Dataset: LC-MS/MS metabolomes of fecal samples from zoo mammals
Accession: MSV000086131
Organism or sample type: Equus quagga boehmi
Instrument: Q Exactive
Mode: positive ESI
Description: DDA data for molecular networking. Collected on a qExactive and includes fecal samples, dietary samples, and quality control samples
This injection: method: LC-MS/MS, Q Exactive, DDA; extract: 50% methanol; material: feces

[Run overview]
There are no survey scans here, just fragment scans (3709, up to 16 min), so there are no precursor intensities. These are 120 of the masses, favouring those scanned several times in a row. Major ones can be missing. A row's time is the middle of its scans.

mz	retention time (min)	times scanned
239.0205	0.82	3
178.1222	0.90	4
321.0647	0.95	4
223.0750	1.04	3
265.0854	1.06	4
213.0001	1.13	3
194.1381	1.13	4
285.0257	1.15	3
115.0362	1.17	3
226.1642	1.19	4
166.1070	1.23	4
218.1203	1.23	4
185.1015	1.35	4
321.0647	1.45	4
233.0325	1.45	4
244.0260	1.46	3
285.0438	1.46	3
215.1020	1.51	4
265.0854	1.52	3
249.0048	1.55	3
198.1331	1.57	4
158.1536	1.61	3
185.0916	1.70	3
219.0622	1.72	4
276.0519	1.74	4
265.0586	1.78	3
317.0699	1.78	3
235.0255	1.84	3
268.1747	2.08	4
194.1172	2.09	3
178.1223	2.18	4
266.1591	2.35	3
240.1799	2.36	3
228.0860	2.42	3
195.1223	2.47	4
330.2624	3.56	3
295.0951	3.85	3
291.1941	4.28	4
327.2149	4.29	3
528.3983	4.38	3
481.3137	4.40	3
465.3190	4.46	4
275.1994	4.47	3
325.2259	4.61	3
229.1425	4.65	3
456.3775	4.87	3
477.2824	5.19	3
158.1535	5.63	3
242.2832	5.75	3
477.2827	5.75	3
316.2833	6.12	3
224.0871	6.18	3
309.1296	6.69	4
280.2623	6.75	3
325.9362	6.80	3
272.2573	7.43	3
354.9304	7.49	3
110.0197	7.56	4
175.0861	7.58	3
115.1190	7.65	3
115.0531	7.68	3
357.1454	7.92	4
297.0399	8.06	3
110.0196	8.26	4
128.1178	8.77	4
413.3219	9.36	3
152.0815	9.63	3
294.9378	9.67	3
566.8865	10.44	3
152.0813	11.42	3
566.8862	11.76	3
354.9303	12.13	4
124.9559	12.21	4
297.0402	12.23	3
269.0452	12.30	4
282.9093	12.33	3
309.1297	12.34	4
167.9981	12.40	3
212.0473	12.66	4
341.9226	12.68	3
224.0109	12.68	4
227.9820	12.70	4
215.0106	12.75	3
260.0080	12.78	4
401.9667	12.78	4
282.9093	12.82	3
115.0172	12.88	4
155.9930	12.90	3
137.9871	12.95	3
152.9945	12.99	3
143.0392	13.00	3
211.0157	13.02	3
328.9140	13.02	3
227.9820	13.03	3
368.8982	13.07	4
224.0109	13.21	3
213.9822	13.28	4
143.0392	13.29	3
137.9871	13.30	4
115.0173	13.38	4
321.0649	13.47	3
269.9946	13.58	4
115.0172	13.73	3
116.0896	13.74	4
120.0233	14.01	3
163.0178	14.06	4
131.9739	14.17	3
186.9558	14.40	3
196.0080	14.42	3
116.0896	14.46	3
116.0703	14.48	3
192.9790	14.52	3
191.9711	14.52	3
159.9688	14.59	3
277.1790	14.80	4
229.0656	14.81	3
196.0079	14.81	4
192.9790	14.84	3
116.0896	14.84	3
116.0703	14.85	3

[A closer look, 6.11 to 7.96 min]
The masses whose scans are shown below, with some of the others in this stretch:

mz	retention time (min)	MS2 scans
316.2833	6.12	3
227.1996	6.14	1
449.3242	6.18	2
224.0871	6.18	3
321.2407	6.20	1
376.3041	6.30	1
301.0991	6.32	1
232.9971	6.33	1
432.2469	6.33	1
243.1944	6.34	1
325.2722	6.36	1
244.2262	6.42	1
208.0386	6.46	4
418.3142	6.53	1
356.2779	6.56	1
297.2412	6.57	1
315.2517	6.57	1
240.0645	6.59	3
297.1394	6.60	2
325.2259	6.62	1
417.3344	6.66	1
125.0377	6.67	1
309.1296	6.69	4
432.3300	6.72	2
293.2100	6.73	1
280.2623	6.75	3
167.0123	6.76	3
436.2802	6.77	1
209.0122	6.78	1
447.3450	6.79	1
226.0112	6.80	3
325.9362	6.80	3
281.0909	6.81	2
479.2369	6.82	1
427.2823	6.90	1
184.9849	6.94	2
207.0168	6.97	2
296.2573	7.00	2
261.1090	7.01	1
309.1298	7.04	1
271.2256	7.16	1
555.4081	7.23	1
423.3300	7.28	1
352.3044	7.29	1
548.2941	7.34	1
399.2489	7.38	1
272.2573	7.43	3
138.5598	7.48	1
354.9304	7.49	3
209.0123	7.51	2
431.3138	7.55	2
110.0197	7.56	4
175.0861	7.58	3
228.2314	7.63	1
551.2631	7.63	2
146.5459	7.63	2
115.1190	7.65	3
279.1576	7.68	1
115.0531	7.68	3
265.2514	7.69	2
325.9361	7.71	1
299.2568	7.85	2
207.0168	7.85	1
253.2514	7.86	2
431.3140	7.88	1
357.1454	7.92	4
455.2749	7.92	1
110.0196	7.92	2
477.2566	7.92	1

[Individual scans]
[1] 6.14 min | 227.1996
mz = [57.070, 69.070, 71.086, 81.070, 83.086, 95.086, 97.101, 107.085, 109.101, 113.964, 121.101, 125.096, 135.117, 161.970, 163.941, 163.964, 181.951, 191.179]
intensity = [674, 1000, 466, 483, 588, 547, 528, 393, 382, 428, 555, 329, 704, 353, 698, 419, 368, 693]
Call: The ion is C14H27O2+.
Peak formulas, by exact mass:
m/z 57.070 C4H9+
m/z 69.070 C5H9+
m/z 71.086 C5H11+
m/z 81.070 C6H9+
m/z 83.086 C6H11+
m/z 95.086 C7H11+
m/z 97.101 C7H13+
m/z 107.085 C8H11+
m/z 109.101 C8H13+
m/z 121.101 C9H13+
m/z 125.096 C8H13O+
m/z 191.179 C14H23+

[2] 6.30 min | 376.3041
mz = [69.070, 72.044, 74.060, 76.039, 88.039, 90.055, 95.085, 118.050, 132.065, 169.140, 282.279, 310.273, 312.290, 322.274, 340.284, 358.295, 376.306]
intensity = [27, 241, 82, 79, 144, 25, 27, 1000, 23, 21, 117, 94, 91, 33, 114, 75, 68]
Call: The ion is C20H42NO5+. Likely class: Carboxylic acids and derivatives.
Peak formulas, by exact mass:
m/z 72.044 C3H6NO+
m/z 74.060 C3H8NO+
m/z 76.039 C2H6NO2+
m/z 88.039 C3H6NO2+
m/z 118.050 C4H8NO3+
m/z 282.279 C18H36NO+
m/z 310.273 C19H36NO2+
m/z 312.290 C19H38NO2+
m/z 340.284 C20H38NO3+
m/z 358.295 C20H40NO4+
m/z 376.306 C20H42NO5+ precursor

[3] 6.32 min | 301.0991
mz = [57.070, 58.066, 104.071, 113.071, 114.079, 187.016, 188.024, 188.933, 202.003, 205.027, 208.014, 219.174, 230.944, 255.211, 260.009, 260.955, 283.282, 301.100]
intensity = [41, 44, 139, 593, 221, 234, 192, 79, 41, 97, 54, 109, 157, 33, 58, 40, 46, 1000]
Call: Small ions: 113.071 C5H9N2O+, 104.071 C4H10NO2+, 58.066 C3H8N+, 57.070 C4H9+.

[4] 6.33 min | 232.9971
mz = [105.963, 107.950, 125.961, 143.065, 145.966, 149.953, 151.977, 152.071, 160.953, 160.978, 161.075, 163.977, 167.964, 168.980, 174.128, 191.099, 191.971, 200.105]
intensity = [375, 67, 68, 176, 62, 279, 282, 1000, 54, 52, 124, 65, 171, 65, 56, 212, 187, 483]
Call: Reads as inorganic or metal-containing ion.

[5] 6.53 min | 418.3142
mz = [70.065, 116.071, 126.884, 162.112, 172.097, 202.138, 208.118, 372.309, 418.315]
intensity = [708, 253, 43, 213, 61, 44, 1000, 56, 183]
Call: Ion C22H44NO6+; neutral C22H43NO6, RDBE 2; structure open.
Peak formulas, by exact mass:
m/z 70.065 C4H8N+
m/z 116.071 C5H10NO2+
m/z 162.112 C7H16NO3+
m/z 172.097 C8H14NO3+
m/z 208.118 C8H18NO5+
m/z 418.315 C22H44NO6+ precursor

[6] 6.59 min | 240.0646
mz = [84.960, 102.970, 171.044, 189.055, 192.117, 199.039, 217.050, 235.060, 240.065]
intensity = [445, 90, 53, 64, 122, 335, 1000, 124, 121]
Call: Likely calcium adduct ion: CaC8H14N3O3+.

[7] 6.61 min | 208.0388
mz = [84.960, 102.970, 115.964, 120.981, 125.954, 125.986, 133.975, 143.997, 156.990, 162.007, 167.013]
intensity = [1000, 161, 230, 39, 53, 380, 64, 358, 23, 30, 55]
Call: Likely calcium adduct ion: CaC7H10N3O2+.

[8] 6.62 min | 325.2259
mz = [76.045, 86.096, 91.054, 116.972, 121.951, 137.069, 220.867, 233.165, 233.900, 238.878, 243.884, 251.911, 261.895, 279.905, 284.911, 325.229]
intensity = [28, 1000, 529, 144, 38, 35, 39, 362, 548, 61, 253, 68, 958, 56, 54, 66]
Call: Likely Denatonium, CC[N+](CC)(CC(=O)Nc1c(C)cccc1C)Cc1ccccc1 (C21H29N2O, [M]+). Much of the strong signal is not assigned to this ion.

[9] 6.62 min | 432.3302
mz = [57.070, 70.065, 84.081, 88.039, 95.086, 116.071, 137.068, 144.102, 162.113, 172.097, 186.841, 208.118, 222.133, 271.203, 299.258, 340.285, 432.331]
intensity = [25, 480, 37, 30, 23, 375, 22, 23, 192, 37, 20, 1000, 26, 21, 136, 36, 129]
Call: Tentative composition C23H46NO6+.
Peak formulas, by exact mass:
m/z 70.065 C4H8N+
m/z 116.071 C5H10NO2+
m/z 162.113 C7H16NO3+
m/z 208.118 C8H18NO5+
m/z 299.258 C18H35O3+
m/z 432.331 C23H46NO6+ precursor

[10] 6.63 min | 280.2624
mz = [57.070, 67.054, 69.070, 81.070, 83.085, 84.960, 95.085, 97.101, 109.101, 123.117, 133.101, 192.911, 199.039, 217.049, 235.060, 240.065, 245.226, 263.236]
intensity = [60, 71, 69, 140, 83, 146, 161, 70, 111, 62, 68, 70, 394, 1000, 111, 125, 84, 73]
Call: The ion is C18H34NO+. Another ion of the same compound would help confirm this. Much of the strong signal is not assigned to this ion.

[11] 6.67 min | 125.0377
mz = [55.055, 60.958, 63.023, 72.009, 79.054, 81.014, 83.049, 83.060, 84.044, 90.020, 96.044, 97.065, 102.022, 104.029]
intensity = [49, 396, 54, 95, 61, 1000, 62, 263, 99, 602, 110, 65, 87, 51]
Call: Small ions: 63.023 C5H3+.

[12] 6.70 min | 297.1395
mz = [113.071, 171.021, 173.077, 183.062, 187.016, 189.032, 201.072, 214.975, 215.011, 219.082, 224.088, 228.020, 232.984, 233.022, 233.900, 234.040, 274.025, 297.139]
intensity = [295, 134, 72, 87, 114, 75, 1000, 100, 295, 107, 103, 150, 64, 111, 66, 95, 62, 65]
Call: Reads as metal adduct ion.

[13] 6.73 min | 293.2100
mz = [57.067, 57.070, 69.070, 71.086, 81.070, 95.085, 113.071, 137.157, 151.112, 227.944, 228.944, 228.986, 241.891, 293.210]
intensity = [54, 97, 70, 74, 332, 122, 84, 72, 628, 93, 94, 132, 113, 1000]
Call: Tentative composition C18H29O3+.
Peak formulas, by exact mass:
m/z 57.070 C4H9+
m/z 69.070 C5H9+
m/z 71.086 C5H11+
m/z 81.070 C6H9+
m/z 95.085 C7H11+
m/z 151.112 C10H15O+
m/z 293.210 C18H29O3+ precursor
Possible structures for C18H28O3 [M+H]+ (probability):
C=CC(=O)OC(C)(C(C)C)C12CC3CC(CC(O)(C3)C1)C2: 0.06
CCOC(=O)C1(C)C=CCC2(C)C3CCOC3(C)CCC12: 0.05
C=CC1CCC2(COC(C3CCC4CC4C3)OC2)CC1O: 0.04
something else: 0.85

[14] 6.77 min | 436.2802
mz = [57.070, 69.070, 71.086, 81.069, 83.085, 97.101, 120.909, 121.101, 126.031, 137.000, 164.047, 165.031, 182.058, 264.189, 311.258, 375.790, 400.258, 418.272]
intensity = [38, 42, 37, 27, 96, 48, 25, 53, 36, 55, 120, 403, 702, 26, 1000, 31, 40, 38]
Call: C21H43NO6P+; most likely C21H42NO6P as [M+H]+. No structure assigned.
Peak formulas, by exact mass:
m/z 69.070 C5H9+
m/z 83.085 C6H11+
m/z 97.101 C7H13+
m/z 121.101 C9H13+
m/z 137.000 C3H6O4P+
m/z 164.047 C5H11NO3P+
m/z 165.031 C5H10O4P+
m/z 182.058 C5H13NO4P+
m/z 311.258 C19H35O3+

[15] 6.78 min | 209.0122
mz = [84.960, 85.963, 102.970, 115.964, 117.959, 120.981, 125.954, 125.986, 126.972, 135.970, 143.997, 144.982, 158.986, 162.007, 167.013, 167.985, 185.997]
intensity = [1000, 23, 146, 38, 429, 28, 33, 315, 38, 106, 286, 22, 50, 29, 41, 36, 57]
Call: Reads as inorganic or metal-containing ion.

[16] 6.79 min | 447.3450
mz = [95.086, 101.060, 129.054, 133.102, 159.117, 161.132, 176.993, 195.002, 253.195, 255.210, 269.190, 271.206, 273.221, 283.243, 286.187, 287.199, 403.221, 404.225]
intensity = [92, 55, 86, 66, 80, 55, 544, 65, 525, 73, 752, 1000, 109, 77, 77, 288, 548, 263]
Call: The ion is C28H47O4+. A better scan would help confirm this. Much of the strong signal is not assigned to this ion.

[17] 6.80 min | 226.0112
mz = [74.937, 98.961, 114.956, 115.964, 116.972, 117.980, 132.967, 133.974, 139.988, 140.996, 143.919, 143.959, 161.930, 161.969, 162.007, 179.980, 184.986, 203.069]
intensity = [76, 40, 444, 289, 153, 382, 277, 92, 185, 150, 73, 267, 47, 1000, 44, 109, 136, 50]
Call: Reads as inorganic or metal-containing ion.

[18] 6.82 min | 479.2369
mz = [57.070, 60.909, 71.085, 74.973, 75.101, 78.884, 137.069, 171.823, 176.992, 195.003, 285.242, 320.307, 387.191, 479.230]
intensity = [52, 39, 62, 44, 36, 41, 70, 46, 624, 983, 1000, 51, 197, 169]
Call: Probably LPG 14:0, C20H41O9P, as [M+Na]+.
Peak formulas, by exact mass:
m/z 57.070 C4H9+
m/z 71.085 C5H11+
m/z 176.992 C3H7NaO5P+
m/z 195.003 C3H9NaO6P+
m/z 285.242 C17H33O3+
m/z 387.191 C17H33NaO6P+

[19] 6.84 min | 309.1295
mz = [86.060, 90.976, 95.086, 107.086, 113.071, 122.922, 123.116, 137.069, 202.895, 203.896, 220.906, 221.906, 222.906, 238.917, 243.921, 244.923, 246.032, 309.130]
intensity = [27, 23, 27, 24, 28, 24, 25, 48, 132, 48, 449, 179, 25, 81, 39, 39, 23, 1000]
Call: Small ions: 123.116 C9H15+, 113.071 C5H9N2O+, 107.086 C8H11+, 95.086 C7H11+, 86.060 C4H8NO+.

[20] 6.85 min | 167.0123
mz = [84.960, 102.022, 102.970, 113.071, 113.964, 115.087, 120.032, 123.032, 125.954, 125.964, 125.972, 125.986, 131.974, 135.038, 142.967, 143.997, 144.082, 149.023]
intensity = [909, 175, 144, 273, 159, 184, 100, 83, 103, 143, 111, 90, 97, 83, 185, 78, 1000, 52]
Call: Reads as inorganic or metal-containing ion. A better scan would help confirm this.

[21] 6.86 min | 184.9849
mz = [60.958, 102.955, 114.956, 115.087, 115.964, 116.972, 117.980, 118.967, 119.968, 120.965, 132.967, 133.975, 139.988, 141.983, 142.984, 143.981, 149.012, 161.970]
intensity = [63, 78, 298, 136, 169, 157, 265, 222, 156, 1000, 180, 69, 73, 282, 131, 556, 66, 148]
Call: Reads as inorganic or metal-containing ion.

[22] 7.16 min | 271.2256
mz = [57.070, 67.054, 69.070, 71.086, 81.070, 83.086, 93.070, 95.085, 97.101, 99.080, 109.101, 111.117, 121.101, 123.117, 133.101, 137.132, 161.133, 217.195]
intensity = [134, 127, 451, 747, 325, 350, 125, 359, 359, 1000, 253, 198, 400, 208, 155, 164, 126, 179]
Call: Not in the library, but it fragments like FA 18:2;O offset by -26.0157 = -C2H2. That gives C16H30O3 ([M+H]+). Likely change: C2H2 fewer. The scaffold is a hypothesis.
Peak formulas, by exact mass:
m/z 57.070 C4H9+
m/z 67.054 C5H7+
m/z 69.070 C5H9+
m/z 71.086 C5H11+
m/z 81.070 C6H9+
m/z 83.086 C6H11+
m/z 93.070 C7H9+
m/z 95.085 C7H11+
m/z 97.101 C7H13+
m/z 99.080 C6H11O+
m/z 109.101 C8H13+
m/z 111.117 C8H15+
m/z 121.101 C9H13+
m/z 123.117 C9H15+
m/z 133.101 C10H13+
m/z 137.132 C10H17+
m/z 217.195 C16H25+

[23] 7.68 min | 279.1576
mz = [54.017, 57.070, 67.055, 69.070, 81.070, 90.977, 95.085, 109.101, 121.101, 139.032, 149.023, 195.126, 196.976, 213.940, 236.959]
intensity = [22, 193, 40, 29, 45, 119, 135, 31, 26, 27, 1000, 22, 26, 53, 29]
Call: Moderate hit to Dibutyl phthalate, C(C)CCOC(=O)c1ccccc1C(=O)OCCCC; C16H22O4 as [M+H]+. The formula is firmer than the structure. Belongs to Benzenoids > Benzene and substituted derivatives.
Peak formulas, by exact mass:
m/z 57.070 C4H9+
m/z 67.055 C5H7+
m/z 69.070 C5H9+
m/z 81.070 C6H9+
m/z 95.085 C7H11+
m/z 109.101 C8H13+
m/z 121.101 C9H13+
m/z 149.023 C8H5O3+

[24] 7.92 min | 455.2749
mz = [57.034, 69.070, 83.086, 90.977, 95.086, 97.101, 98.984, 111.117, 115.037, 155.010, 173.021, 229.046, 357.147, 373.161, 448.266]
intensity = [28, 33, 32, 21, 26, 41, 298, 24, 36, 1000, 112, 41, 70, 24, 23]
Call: C21H44O8P+; most likely C21H43O8P as [M+H]+. No structure assigned. Likely class: Glycerophospholipids.
Peak formulas, by exact mass:
m/z 97.101 C7H13+
m/z 98.984 H4O4P+
m/z 155.010 C3H8O5P+
m/z 173.021 C3H10O6P+
m/z 229.046 C6H14O7P+

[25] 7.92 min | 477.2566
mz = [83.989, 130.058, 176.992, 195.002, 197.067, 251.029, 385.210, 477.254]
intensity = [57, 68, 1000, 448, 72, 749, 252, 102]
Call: Elutes with scan 24, and the two masses fit one molecule, C21H43O8P, as [M+H]+ there and [M+Na]+ here. Tentatively the lipid LPG O-15:1 (C21H43O8P, [M+Na]+).
Peak formulas, by exact mass:
m/z 176.992 C3H7NaO5P+
m/z 195.002 C3H9NaO6P+
m/z 251.029 C6H13NaO7P+
m/z 385.210 C18H35NaO5P+
m/z 477.254 C21H43NaO8P+ precursor

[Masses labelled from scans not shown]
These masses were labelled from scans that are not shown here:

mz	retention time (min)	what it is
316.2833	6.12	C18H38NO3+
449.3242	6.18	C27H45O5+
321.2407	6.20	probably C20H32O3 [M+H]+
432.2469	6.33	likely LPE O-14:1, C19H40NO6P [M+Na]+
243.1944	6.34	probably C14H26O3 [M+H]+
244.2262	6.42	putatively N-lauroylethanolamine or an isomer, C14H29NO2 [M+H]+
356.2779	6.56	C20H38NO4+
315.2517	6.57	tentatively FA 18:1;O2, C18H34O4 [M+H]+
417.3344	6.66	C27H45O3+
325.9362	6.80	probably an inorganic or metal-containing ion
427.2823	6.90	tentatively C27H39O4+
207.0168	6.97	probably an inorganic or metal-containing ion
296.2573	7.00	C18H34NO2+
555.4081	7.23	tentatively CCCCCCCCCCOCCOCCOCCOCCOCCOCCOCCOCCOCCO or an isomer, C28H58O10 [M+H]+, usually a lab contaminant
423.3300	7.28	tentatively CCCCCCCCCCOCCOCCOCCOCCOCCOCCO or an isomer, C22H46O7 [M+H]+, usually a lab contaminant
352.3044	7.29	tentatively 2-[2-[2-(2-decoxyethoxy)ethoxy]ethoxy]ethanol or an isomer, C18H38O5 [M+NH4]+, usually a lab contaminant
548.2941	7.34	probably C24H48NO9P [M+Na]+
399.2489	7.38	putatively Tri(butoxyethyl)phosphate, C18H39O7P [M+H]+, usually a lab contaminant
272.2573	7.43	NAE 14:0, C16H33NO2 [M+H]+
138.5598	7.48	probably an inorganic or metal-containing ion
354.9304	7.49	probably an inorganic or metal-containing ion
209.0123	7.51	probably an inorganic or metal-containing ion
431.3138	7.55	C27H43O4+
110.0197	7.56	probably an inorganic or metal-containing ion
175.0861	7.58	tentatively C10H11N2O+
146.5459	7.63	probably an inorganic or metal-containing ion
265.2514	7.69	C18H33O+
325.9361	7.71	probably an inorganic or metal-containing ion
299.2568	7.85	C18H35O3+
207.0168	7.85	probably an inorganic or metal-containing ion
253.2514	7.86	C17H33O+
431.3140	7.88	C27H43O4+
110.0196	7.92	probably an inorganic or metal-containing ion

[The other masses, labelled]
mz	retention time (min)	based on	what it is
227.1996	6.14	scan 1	C14H27O2+
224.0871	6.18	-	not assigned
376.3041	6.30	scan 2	C20H42NO5+
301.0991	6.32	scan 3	not assigned
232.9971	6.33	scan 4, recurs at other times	probably an inorganic or metal-containing ion (perhaps background, or a peak's tail)
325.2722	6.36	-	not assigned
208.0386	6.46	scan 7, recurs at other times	probably a calcium adduct ion (perhaps background, or a peak's tail)
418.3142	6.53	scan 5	C22H44NO6+
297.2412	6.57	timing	probably [M+H-H2O]+ of the molecule that gives 315.2517 (tentatively FA 18:1;O2)
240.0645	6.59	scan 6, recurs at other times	probably a calcium adduct ion (perhaps background, or a peak's tail)
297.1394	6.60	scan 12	probably a metal adduct ion
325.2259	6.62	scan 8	likely Denatonium, C21H29N2O [M]+ (the spectrum may be mixed), usually a lab contaminant
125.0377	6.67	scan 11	not assigned
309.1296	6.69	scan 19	not assigned
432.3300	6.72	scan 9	tentatively C23H46NO6+
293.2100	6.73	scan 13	tentatively C18H29O3+
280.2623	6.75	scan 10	probably C18H34NO+ (the spectrum may be mixed)
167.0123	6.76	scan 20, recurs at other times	probably an inorganic or metal-containing ion (perhaps background, or a peak's tail)
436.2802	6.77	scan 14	probably C21H42NO6P [M+H]+
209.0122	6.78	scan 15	probably an inorganic or metal-containing ion
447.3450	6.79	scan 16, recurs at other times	probably C28H47O4+ (the spectrum may be mixed) (perhaps background, or a peak's tail)
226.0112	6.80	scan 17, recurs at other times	probably an inorganic or metal-containing ion (perhaps background, or a peak's tail)
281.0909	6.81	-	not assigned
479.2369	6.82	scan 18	likely LPG 14:0, C20H41O9P [M+Na]+
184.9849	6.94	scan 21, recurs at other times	probably an inorganic or metal-containing ion (perhaps background, or a peak's tail)
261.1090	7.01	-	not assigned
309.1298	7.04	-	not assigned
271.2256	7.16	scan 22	probably C16H30O3 [M+H]+
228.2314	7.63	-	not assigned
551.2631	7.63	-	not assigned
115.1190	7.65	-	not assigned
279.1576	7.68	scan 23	tentatively Dibutyl phthalate or an isomer, C16H22O4 [M+H]+, usually a lab contaminant
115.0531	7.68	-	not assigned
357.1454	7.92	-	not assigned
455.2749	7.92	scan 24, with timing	probably [M+H]+ of the molecule that gives 477.2566 (tentatively LPG O-15:1)
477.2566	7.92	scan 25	tentatively LPG O-15:1, C21H43O8P [M+Na]+

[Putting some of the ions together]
- At 6.57 min, 2 masses probably come from one molecule, tentatively FA 18:1;O2 (C18H34O4): 315.2517 [M+H]+ and 297.2412 [M+H-H2O]+.
- At 7.92 min, 2 masses probably come from one molecule, tentatively LPG O-15:1 (C21H43O8P): 477.2566 [M+Na]+ and 455.2749 [M+H]+.